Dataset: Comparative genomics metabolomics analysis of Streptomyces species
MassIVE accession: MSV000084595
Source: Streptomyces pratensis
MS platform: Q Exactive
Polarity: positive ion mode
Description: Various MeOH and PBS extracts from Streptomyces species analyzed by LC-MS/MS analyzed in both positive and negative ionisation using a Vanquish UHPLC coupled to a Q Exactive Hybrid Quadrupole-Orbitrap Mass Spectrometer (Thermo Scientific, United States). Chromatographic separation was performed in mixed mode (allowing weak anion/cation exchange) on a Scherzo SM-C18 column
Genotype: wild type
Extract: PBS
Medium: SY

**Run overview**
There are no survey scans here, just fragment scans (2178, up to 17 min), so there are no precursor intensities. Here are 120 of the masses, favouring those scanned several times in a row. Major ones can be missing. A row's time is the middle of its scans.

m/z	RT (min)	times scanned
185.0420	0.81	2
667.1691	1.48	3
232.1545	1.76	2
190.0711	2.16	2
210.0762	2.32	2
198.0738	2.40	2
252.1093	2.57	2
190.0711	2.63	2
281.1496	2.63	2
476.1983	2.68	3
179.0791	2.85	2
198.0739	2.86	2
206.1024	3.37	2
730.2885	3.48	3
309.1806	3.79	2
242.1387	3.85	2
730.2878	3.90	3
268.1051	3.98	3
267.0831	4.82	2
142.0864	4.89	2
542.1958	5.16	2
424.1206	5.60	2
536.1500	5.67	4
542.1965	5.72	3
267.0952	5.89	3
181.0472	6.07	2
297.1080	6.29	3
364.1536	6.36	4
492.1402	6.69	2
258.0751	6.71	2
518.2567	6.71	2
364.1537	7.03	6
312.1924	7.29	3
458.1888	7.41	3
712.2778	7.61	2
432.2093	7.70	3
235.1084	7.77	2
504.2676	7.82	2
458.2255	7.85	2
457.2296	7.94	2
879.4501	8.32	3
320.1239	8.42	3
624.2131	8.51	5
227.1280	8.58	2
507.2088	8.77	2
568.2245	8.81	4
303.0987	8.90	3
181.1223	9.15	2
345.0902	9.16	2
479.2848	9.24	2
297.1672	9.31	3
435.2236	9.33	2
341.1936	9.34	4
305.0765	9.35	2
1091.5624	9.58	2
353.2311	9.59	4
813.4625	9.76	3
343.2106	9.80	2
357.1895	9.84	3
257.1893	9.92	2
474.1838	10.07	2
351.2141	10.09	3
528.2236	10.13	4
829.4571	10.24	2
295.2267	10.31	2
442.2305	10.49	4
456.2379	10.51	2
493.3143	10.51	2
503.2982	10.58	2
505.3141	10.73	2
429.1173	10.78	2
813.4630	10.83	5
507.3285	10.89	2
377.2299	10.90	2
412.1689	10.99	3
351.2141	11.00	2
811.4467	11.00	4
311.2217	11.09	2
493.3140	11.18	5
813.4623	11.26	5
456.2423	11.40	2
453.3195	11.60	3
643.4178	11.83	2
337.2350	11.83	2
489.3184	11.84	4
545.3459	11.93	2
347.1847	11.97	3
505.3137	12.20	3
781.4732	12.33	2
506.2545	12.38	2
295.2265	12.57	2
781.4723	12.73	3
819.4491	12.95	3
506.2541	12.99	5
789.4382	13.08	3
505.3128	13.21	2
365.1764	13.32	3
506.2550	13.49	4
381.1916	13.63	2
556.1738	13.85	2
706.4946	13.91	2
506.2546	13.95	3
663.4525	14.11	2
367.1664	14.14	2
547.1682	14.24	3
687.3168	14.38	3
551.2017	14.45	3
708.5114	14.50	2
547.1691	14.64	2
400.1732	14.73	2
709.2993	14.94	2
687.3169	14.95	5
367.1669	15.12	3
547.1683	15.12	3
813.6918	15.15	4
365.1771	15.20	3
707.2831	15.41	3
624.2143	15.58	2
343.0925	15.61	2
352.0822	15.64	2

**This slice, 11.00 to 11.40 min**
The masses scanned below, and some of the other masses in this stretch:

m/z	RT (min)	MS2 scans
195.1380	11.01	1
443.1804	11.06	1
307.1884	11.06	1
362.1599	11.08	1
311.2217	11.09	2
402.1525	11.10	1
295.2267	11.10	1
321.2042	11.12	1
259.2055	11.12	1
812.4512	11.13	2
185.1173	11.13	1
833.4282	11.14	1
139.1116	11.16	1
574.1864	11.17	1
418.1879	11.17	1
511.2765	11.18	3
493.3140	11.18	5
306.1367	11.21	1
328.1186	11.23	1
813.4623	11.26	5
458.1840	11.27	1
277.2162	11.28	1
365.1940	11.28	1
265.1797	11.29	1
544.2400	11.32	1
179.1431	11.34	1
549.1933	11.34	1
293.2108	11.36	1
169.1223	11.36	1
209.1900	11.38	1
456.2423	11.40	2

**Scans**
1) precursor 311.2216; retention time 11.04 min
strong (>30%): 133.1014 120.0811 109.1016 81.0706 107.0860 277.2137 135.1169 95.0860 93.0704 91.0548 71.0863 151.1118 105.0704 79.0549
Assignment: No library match. Formula: undetermined. Fragments with one fitting formula: 151.1118 C10H15O+, 135.1169 C10H15+, 133.1014 C10H13+, 120.0811 C8H10N+, 109.1016 C8H13+, 107.0860 C8H11+, 105.0704 C8H9+, 95.0860 C7H11+, 93.0704 C7H9+, 91.0548 C7H7+, 81.0706 C6H9+, 79.0549 C6H7+, 71.0863 C5H11+.

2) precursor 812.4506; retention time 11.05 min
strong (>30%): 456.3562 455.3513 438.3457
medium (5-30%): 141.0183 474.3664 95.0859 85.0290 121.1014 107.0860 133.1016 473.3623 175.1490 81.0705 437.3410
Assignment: Ion formula C42H67O15+; adduct and structure open. What was isolated is the M+1 isotope of that ion.

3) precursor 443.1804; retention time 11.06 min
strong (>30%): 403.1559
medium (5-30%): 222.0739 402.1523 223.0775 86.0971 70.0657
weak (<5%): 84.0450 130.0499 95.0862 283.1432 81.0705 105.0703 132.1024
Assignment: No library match. Formula: undetermined. Fragments with one fitting formula: 86.0971 C5H12N+, 70.0657 C4H8N+.

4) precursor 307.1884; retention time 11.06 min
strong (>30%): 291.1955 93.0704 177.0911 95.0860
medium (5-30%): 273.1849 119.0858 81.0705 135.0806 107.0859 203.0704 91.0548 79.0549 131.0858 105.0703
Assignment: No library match. Formula: undetermined. Fragments with one fitting formula: 107.0859 C8H11+, 105.0703 C8H9+, 95.0860 C7H11+, 93.0704 C7H9+, 91.0548 C7H7+, 81.0705 C6H9+, 79.0549 C6H7+.

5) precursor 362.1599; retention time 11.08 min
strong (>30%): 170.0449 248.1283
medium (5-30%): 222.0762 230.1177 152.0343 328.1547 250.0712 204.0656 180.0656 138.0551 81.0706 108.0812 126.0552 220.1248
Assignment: Ion formula C19H24NO6+; adduct and structure open.
Assigned peaks: m/z 81.0706 C6H9+ | m/z 108.0812 C7H10N+ | m/z 126.0552 C6H8NO2+ | m/z 138.0551 C7H8NO2+ | m/z 152.0343 C7H6NO3+ | m/z 170.0449 C7H8NO4+ loss of C12H16O2 | m/z 180.0656 C9H10NO3+ loss of C10H14O3 | m/z 204.0656 C11H10NO3+ loss of C8H14O3 | m/z 222.0762 C11H12NO4+ loss of C8H12O2 | m/z 230.1177 C14H16NO2+ loss of C5H8O4 | m/z 248.1283 C14H18NO3+ loss of C5H6O3 | m/z 250.0712 C12H12NO5+ loss of C7H12O

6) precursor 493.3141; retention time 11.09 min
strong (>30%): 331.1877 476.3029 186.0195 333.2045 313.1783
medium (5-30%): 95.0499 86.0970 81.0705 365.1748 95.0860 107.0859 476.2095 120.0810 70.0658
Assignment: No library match. Formula: undetermined. Fragments with one fitting formula: 120.0810 C8H10N+, 107.0859 C8H11+, 95.0860 C7H11+, 95.0499 C6H7O+, 86.0970 C5H12N+, 81.0705 C6H9+, 70.0658 C4H8N+.

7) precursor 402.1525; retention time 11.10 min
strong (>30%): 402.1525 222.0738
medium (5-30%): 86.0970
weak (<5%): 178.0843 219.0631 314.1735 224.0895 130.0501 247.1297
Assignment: Tentative composition C19H25NNaO7+. This ion alone may not settle the call.
Assigned peaks: m/z 86.0970 C5H12N+ | m/z 130.0501 C5H8NO3+ | m/z 178.0843 C8H13NNaO2+ | m/z 219.0631 C10H12NaO4+ loss of C9H13NO3 | m/z 222.0738 C9H13NNaO4+ loss of C10H12O3 | m/z 224.0895 C9H15NNaO4+ loss of C10H10O3 | m/z 314.1735 C17H25NNaO3+ loss of C2O4 | m/z 402.1525 precursor

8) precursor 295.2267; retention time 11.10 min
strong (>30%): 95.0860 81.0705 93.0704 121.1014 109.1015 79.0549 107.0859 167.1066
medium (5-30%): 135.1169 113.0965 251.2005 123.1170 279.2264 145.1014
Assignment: Level 4: C18H31O3+.
Assigned peaks: m/z 79.0549 C6H7+ | m/z 81.0705 C6H9+ | m/z 93.0704 C7H9+ | m/z 95.0860 C7H11+ | m/z 107.0859 C8H11+ loss of C10H20O3 | m/z 109.1015 C8H13+ loss of C10H18O3 | m/z 113.0965 C7H13O+ loss of C11H18O2 | m/z 121.1014 C9H13+ loss of C9H18O3 | m/z 123.1170 C9H15+ loss of C9H16O3 | m/z 135.1169 C10H15+ loss of C8H16O3 | m/z 145.1014 C11H13+ | m/z 167.1066 C10H15O2+ loss of C8H16O | m/z 251.2005 C16H27O2+ loss of C2H4O

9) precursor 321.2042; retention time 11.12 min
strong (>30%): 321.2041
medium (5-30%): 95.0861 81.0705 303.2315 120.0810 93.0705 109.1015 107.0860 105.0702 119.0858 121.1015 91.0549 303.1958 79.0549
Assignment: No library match. Formula: undetermined. Fragments with one fitting formula: 121.1015 C9H13+, 120.0810 C8H10N+, 119.0858 C9H11+, 109.1015 C8H13+, 107.0860 C8H11+, 105.0702 C8H9+, 95.0861 C7H11+, 93.0705 C7H9+, 91.0549 C7H7+, 81.0705 C6H9+, 79.0549 C6H7+.

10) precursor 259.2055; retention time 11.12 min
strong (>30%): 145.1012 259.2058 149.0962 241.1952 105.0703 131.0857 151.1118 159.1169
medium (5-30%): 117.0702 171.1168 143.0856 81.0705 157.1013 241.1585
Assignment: Ion formula C18H27O+; adduct and structure open. Likely class: Fatty Acyls.
Assigned peaks: m/z 81.0705 C6H9+ loss of C12H18O | m/z 105.0703 C8H9+ loss of C10H18O | m/z 117.0702 C9H9+ loss of C9H18O | m/z 131.0857 C10H11+ loss of C8H16O | m/z 143.0856 C11H11+ loss of C7H16O | m/z 145.1012 C11H13+ loss of C7H14O | m/z 149.0962 C10H13O+ loss of C8H14 | m/z 151.1118 C10H15O+ loss of C8H12 | m/z 157.1013 C12H13+ loss of C6H14O | m/z 159.1169 C12H15+ loss of C6H12O | m/z 171.1168 C13H15+ loss of C5H12O | m/z 241.1952 C18H25+ loss of H2O | m/z 259.2058 precursor

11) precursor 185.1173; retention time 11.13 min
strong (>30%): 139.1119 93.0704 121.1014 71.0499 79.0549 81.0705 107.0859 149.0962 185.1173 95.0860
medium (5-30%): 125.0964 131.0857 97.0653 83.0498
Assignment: Precursor ion composition C10H17O3+; no structure assigned.
Assigned peaks: m/z 71.0499 C4H7O+ loss of C6H10O2 | m/z 79.0549 C6H7+ loss of C4H10O3 | m/z 81.0705 C6H9+ loss of C4H8O3 | m/z 83.0498 C5H7O+ loss of C5H10O2 | m/z 93.0704 C7H9+ loss of C3H8O3 | m/z 95.0860 C7H11+ loss of C3H6O3 | m/z 97.0653 C6H9O+ loss of C4H8O2 | m/z 107.0859 C8H11+ loss of C2H6O3 | m/z 121.1014 C9H13+ loss of CH2O2 + H2O | m/z 125.0964 C8H13O+ loss of C2H4O2 | m/z 131.0857 C10H11+ loss of 3 H2O | m/z 139.1119 C9H15O+ loss of CH2O2 | m/z 149.0962 C10H13O+ loss of 2 H2O | m/z 185.1173 precursor

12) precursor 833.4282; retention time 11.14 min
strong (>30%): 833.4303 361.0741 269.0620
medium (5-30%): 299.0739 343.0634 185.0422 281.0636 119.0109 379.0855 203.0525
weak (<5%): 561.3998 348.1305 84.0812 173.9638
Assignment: Likely formula C42H66O15 ([M+Na]+, ion C42H66NaO15+).
Assigned peaks: m/z 119.0109 C5H4NaO2+ | m/z 185.0422 C6H10NaO5+ | m/z 203.0525 C6H12NaO6+ | m/z 281.0636 C11H14NaO7+ | m/z 299.0739 C11H16NaO8+ | m/z 343.0634 C12H16NaO10+ | m/z 361.0741 C12H18NaO11+ | m/z 379.0855 C12H20NaO12+ | m/z 833.4303 precursor
Ranked candidates for C42H66O15 [M+Na]+: CC1(C)CCC2(C(=O)O)CCC3(C)C(=CCC4C5(C)CCC(OC6OC(C(=O)O)C(O)C(O)C6OC6OC(CO)C(O)C(O)C6O)C(C)(CO)C5CCC43C)C2C1 (0.14) | Azukisaponin III, CC1(C(=O)O)CCC2(C)CCC3(C)C(=CCC4C5(C)CCC(OC6OC(C(=O)O)C(O)C(O)C6OC6OC(CO)C(O)C(O)C6O)C(C)(CO)C5CCC43C)C2C1 (0.12) | CC1(C)CCC2(C(=O)O)C(O)CC3(C)C(=CCC4C5(C)CCC(OC6OC(C(=O)O)C(O)(C7OC(CO)C(O)C(O)C7O)C(O)C6O)C(C)(C)C5CCC43C)C2C1 (0.04) | other (0.70)

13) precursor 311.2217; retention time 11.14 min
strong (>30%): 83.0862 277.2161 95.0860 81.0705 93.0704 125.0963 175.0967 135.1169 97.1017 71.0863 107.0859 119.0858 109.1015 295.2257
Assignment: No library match. Formula: undetermined. Fragments with one fitting formula: 135.1169 C10H15+, 125.0963 C8H13O+, 119.0858 C9H11+, 109.1015 C8H13+, 107.0859 C8H11+, 97.1017 C7H13+, 95.0860 C7H11+, 93.0704 C7H9+, 83.0862 C6H11+, 81.0705 C6H9+.

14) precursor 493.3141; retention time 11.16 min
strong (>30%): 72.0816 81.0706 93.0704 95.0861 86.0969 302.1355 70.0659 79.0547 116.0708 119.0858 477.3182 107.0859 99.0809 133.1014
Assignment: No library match. Formula: undetermined. Fragments with one fitting formula: 133.1014 C10H13+, 119.0858 C9H11+, 116.0708 C5H10NO2+, 107.0859 C8H11+, 99.0809 C6H11O+, 95.0861 C7H11+, 93.0704 C7H9+, 86.0969 C5H12N+, 81.0706 C6H9+, 79.0547 C6H7+.

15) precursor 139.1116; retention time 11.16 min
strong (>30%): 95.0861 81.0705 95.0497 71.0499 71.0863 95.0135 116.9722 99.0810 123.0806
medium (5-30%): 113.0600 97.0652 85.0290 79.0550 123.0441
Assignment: Ion formula C9H15O+; adduct and structure open.
Assigned peaks: m/z 71.0499 C4H7O+ loss of C5H8 | m/z 71.0863 C5H11+ loss of C4H4O | m/z 79.0550 C6H7+ loss of C3H8O | m/z 81.0705 C6H9+ loss of C3H6O | m/z 95.0497 C6H7O+ loss of C3H8 | m/z 95.0861 C7H11+ loss of C2H4O | m/z 97.0652 C6H9O+ loss of C3H6 | m/z 99.0810 C6H11O+ loss of C3H4 | m/z 123.0806 C8H11O+ loss of CH4

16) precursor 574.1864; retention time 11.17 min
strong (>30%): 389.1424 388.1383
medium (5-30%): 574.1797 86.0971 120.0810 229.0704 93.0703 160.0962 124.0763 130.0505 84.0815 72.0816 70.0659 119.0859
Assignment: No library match. Formula: undetermined. Fragments with one fitting formula: 130.0505 C5H8NO3+, 124.0763 C7H10NO+, 120.0810 C8H10N+, 119.0859 C9H11+, 93.0703 C7H9+, 86.0971 C5H12N+, 84.0815 C5H10N+.

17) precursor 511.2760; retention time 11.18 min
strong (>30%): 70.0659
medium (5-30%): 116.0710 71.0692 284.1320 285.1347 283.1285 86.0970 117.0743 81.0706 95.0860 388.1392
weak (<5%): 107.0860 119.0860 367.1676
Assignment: Likely formula C24H38N4O8 ([M+H]+, ion C24H39N4O8+). This scan alone may not settle the call.
Assigned peaks: m/z 70.0659 C4H8N+ | m/z 81.0706 C6H9+ | m/z 86.0970 C5H12N+ | m/z 95.0860 C7H11+ | m/z 107.0860 C8H11+ | m/z 116.0710 C5H10NO2+ | m/z 119.0860 C9H11+ | m/z 283.1285 C13H19N2O5+ | m/z 285.1347 C14H21O6+

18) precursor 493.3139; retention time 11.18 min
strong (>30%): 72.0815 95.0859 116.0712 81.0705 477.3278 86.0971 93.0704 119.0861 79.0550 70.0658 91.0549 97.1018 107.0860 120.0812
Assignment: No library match. Formula: undetermined. Fragments with one fitting formula: 120.0812 C8H10N+, 119.0861 C9H11+, 116.0712 C5H10NO2+, 107.0860 C8H11+, 97.1018 C7H13+, 95.0859 C7H11+, 93.0704 C7H9+, 91.0549 C7H7+, 86.0971 C5H12N+, 81.0705 C6H9+, 72.0815 C4H10N+, 70.0658 C4H8N+.

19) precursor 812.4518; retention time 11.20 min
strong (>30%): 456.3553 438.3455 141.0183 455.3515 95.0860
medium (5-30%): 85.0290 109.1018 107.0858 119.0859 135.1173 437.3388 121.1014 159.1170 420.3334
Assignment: Ion formula C42H67O15+; adduct and structure open. What was isolated is the M+1 isotope of that ion.

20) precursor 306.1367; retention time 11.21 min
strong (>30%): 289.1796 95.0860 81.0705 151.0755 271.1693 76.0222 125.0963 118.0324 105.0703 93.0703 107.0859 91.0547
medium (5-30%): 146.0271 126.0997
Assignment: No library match. Formula: undetermined. Fragments with one fitting formula: 125.0963 C8H13O+, 107.0859 C8H11+, 105.0703 C8H9+, 95.0860 C7H11+, 93.0703 C7H9+, 91.0547 C7H7+, 81.0705 C6H9+.

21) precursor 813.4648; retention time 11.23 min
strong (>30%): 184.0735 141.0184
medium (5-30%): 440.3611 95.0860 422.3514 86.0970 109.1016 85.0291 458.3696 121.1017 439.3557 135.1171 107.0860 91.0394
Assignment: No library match. Formula: undetermined. Fragments with one fitting formula: 141.0184 C6H5O4+, 135.1171 C10H15+, 121.1017 C9H13+, 109.1016 C8H13+, 107.0860 C8H11+, 95.0860 C7H11+, 91.0394 C3H7O3+, 86.0970 C5H12N+, 85.0291 C4H5O2+.

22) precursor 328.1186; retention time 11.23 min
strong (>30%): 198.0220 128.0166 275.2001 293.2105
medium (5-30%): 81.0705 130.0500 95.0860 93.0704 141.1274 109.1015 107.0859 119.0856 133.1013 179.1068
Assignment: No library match. Formula: undetermined. Fragments with one fitting formula: 133.1013 C10H13+, 130.0500 C5H8NO3+, 119.0856 C9H11+, 109.1015 C8H13+, 107.0859 C8H11+, 95.0860 C7H11+, 93.0704 C7H9+, 81.0705 C6H9+.

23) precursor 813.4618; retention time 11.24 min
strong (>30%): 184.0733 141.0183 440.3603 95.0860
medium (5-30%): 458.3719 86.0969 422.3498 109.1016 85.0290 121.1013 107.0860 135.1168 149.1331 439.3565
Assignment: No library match. Formula: undetermined. Fragments with one fitting formula: 149.1331 C11H17+, 135.1168 C10H15+, 121.1013 C9H13+, 109.1016 C8H13+, 107.0860 C8H11+, 95.0860 C7H11+, 86.0969 C5H12N+, 85.0290 C4H5O2+.

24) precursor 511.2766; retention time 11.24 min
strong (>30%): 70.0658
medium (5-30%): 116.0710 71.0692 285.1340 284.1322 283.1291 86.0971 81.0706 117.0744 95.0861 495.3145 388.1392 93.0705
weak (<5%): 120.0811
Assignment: Likely formula C24H38N4O8 ([M+H]+, ion C24H39N4O8+). This scan alone may not settle the call.
Assigned peaks: m/z 70.0658 C4H8N+ | m/z 81.0706 C6H9+ | m/z 86.0971 C5H12N+ | m/z 93.0705 C7H9+ | m/z 95.0861 C7H11+ | m/z 116.0710 C5H10NO2+ | m/z 120.0811 C8H10N+ | m/z 283.1291 C13H19N2O5+ | m/z 285.1340 C14H21O6+

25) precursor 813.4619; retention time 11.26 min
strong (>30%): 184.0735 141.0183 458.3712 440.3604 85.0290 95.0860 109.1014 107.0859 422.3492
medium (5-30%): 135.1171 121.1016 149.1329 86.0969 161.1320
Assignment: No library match. Formula: undetermined. Fragments with one fitting formula: 149.1329 C11H17+, 135.1171 C10H15+, 121.1016 C9H13+, 109.1014 C8H13+, 107.0859 C8H11+, 95.0860 C7H11+, 86.0969 C5H12N+, 85.0290 C4H5O2+.

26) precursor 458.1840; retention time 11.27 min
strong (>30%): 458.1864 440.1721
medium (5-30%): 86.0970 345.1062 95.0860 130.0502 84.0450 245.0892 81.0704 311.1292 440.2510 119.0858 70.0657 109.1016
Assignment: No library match. Formula: undetermined. Fragments with one fitting formula: 130.0502 C5H8NO3+, 119.0858 C9H11+, 109.1016 C8H13+, 95.0860 C7H11+, 86.0970 C5H12N+, 84.0450 C4H6NO+, 81.0704 C6H9+, 70.0657 C4H8N+.

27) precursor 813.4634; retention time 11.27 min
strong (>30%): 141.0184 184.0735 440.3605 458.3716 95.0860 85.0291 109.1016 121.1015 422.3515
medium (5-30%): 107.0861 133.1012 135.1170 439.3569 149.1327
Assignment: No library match. Formula: undetermined. Fragments with one fitting formula: 149.1327 C11H17+, 141.0184 C6H5O4+, 135.1170 C10H15+, 133.1012 C10H13+, 121.1015 C9H13+, 109.1016 C8H13+, 107.0861 C8H11+, 95.0860 C7H11+, 85.0291 C4H5O2+.

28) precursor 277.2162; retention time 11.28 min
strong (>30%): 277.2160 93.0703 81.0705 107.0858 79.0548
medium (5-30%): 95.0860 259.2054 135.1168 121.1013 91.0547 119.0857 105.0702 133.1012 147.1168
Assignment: Ion formula C18H29O2+; adduct and structure open.
Assigned peaks: m/z 79.0548 C6H7+ loss of C12H22O2 | m/z 81.0705 C6H9+ loss of C12H20O2 | m/z 91.0547 C7H7+ loss of C11H22O2 | m/z 93.0703 C7H9+ loss of C11H20O2 | m/z 95.0860 C7H11+ loss of C11H18O2 | m/z 105.0702 C8H9+ loss of C10H20O2 | m/z 107.0858 C8H11+ loss of C10H18O2 | m/z 119.0857 C9H11+ loss of C9H18O2 | m/z 121.1013 C9H13+ loss of C9H16O2 | m/z 133.1012 C10H13+ loss of C8H16O2 | m/z 135.1168 C10H15+ loss of C8H14O2 | m/z 147.1168 C11H15+ loss of C7H14O2 | m/z 259.2054 C18H27O+ loss of H2O | m/z 277.2160 precursor

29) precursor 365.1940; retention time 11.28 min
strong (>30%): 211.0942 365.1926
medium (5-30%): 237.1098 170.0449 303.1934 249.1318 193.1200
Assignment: Likely formula C18H30O6 ([M+Na]+, ion C18H30NaO6+).
Assigned peaks: m/z 193.1200 C10H18NaO2+ loss of C8H12O4 | m/z 211.0942 C9H16NaO4+ loss of C9H14O2 | m/z 237.1098 C11H18NaO4+ loss of C7H12O2 | m/z 303.1934 C17H28NaO3+ loss of CH2O3 | m/z 365.1926 precursor

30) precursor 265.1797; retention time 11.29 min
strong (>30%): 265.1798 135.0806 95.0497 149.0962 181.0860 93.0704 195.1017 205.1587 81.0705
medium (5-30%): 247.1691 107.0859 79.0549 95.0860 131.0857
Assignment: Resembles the [M+H-H2O]+ spectrum of FA 18:3;O2 (m/z 293.2111); the precursor differs by -C2H4. That gives C16H25O3+. Treat the relationship as a lead only.
Assigned peaks: m/z 79.0549 C6H7+ loss of C10H18O3 | m/z 81.0705 C6H9+ loss of C10H16O3 | m/z 93.0704 C7H9+ loss of C9H16O3 | m/z 95.0497 C6H7O+ loss of C10H18O2 | m/z 95.0860 C7H11+ loss of C9H14O3 | m/z 107.0859 C8H11+ loss of C8H14O3 | m/z 131.0857 C10H11+ loss of C6H14O3 | m/z 135.0806 C9H11O+ loss of C7H14O2 | m/z 149.0962 C10H13O+ loss of C6H12O2 | m/z 195.1017 C11H15O3+ loss of C5H10 | m/z 247.1691 C16H23O2+ loss of H2O | m/z 265.1798 precursor

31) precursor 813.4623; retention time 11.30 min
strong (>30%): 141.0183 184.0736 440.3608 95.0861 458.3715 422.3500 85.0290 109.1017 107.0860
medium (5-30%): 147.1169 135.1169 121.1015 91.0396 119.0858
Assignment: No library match. Formula: undetermined. Fragments with one fitting formula: 147.1169 C11H15+, 135.1169 C10H15+, 121.1015 C9H13+, 119.0858 C9H11+, 109.1017 C8H13+, 107.0860 C8H11+, 95.0861 C7H11+, 91.0396 C3H7O3+, 85.0290 C4H5O2+.

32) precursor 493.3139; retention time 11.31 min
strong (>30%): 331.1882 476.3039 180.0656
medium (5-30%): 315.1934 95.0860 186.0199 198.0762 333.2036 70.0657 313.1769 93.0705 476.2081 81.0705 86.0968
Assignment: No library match. Formula: undetermined. Fragments with one fitting formula: 95.0860 C7H11+, 93.0705 C7H9+, 86.0968 C5H12N+, 81.0705 C6H9+, 70.0657 C4H8N+.

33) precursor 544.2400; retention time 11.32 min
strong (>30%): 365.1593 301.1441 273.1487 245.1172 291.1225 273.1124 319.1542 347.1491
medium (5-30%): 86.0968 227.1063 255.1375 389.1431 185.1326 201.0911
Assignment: Ion formula C25H38NO12+; adduct and structure open.
Assigned peaks: m/z 185.1326 C14H17+ | m/z 201.0911 C13H13O2+ | m/z 227.1063 C15H15O2+ | m/z 245.1172 C15H17O3+ | m/z 255.1375 C17H19O2+ | m/z 273.1124 C16H17O4+ | m/z 273.1487 C17H21O3+ | m/z 291.1225 C16H19O5+ | m/z 301.1441 C18H21O4+ | m/z 319.1542 C18H23O5+ | m/z 347.1491 C19H23O6+ loss of C6H15NO6 | m/z 365.1593 C19H25O7+ loss of C6H13NO5

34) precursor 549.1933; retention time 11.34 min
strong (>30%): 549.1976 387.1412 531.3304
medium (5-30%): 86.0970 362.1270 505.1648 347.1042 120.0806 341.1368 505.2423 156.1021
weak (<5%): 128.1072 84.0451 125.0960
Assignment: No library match. Formula: undetermined. Precursor loses C6H10O5 to 387.1412. Fragments with one fitting formula: 156.1021 C8H14NO2+, 128.1072 C7H14NO+, 125.0960 C8H13O+, 120.0806 C8H10N+, 86.0970 C5H12N+, 84.0451 C4H6NO+.

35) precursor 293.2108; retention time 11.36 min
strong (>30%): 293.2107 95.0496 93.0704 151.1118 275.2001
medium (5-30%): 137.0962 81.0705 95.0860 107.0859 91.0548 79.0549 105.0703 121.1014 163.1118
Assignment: Ion formula C18H29O3+; adduct and structure open. Likely class: Fatty Acyls.
Assigned peaks: m/z 79.0549 C6H7+ | m/z 81.0705 C6H9+ | m/z 91.0548 C7H7+ | m/z 93.0704 C7H9+ | m/z 95.0496 C6H7O+ loss of C12H22O2 | m/z 95.0860 C7H11+ loss of C11H18O3 | m/z 105.0703 C8H9+ loss of C10H20O3 | m/z 107.0859 C8H11+ loss of C10H18O3 | m/z 121.1014 C9H13+ loss of C9H16O3 | m/z 137.0962 C9H13O+ loss of C9H16O2 | m/z 151.1118 C10H15O+ loss of C8H14O2 | m/z 163.1118 C11H15O+ loss of C7H14O2 | m/z 275.2001 C18H27O2+ loss of H2O | m/z 293.2107 precursor

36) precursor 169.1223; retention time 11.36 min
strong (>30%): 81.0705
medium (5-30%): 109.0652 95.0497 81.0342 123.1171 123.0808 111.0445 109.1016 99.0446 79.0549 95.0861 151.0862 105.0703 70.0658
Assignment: Ion formula C10H17O2+; adduct and structure open.
Assigned peaks: m/z 79.0549 C6H7+ loss of C4H10O2 | m/z 81.0342 C5H5O+ loss of C5H12O | m/z 81.0705 C6H9+ loss of C4H8O2 | m/z 95.0497 C6H7O+ loss of C4H10O | m/z 95.0861 C7H11+ loss of C3H6O2 | m/z 99.0446 C5H7O2+ loss of C5H10 | m/z 105.0703 C8H9+ | m/z 109.0652 C7H9O+ loss of C3H8O | m/z 109.1016 C8H13+ loss of C2H4O2 | m/z 111.0445 C6H7O2+ loss of C4H10 | m/z 123.0808 C8H11O+ loss of C2H6O | m/z 123.1171 C9H15+ loss of CH2O2

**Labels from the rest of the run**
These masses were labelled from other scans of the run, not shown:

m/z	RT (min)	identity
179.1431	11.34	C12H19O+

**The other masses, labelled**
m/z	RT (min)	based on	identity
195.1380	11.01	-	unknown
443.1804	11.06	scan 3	unknown
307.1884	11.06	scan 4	unknown
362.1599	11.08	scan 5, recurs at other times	C19H24NO6+ (perhaps background, or a peak's tail)
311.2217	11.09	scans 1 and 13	unknown
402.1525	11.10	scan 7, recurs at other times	tentatively C19H25NNaO7+ (perhaps background, or a peak's tail)
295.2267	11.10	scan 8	C18H31O3+
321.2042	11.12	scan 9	unknown
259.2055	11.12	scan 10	C18H27O+
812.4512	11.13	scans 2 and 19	perhaps an isotope peak of C42H67O15+
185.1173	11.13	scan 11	C10H17O3+
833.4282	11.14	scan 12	probably C42H66O15 [M+Na]+
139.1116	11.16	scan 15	C9H15O+
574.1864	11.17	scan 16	unknown
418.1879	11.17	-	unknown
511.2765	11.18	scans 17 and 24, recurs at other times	probably C24H38N4O8 [M+H]+ (perhaps background, or a peak's tail)
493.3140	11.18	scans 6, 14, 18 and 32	unknown
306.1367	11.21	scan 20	unknown
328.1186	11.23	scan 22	unknown
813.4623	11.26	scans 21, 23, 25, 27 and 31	unknown
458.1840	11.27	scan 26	unknown
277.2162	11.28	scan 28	C18H29O2+
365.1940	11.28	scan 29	probably C18H30O6 [M+Na]+
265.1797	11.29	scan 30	C16H25O3+
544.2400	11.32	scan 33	C25H38NO12+
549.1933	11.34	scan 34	unknown
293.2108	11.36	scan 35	C18H29O3+
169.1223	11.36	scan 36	C10H17O2+
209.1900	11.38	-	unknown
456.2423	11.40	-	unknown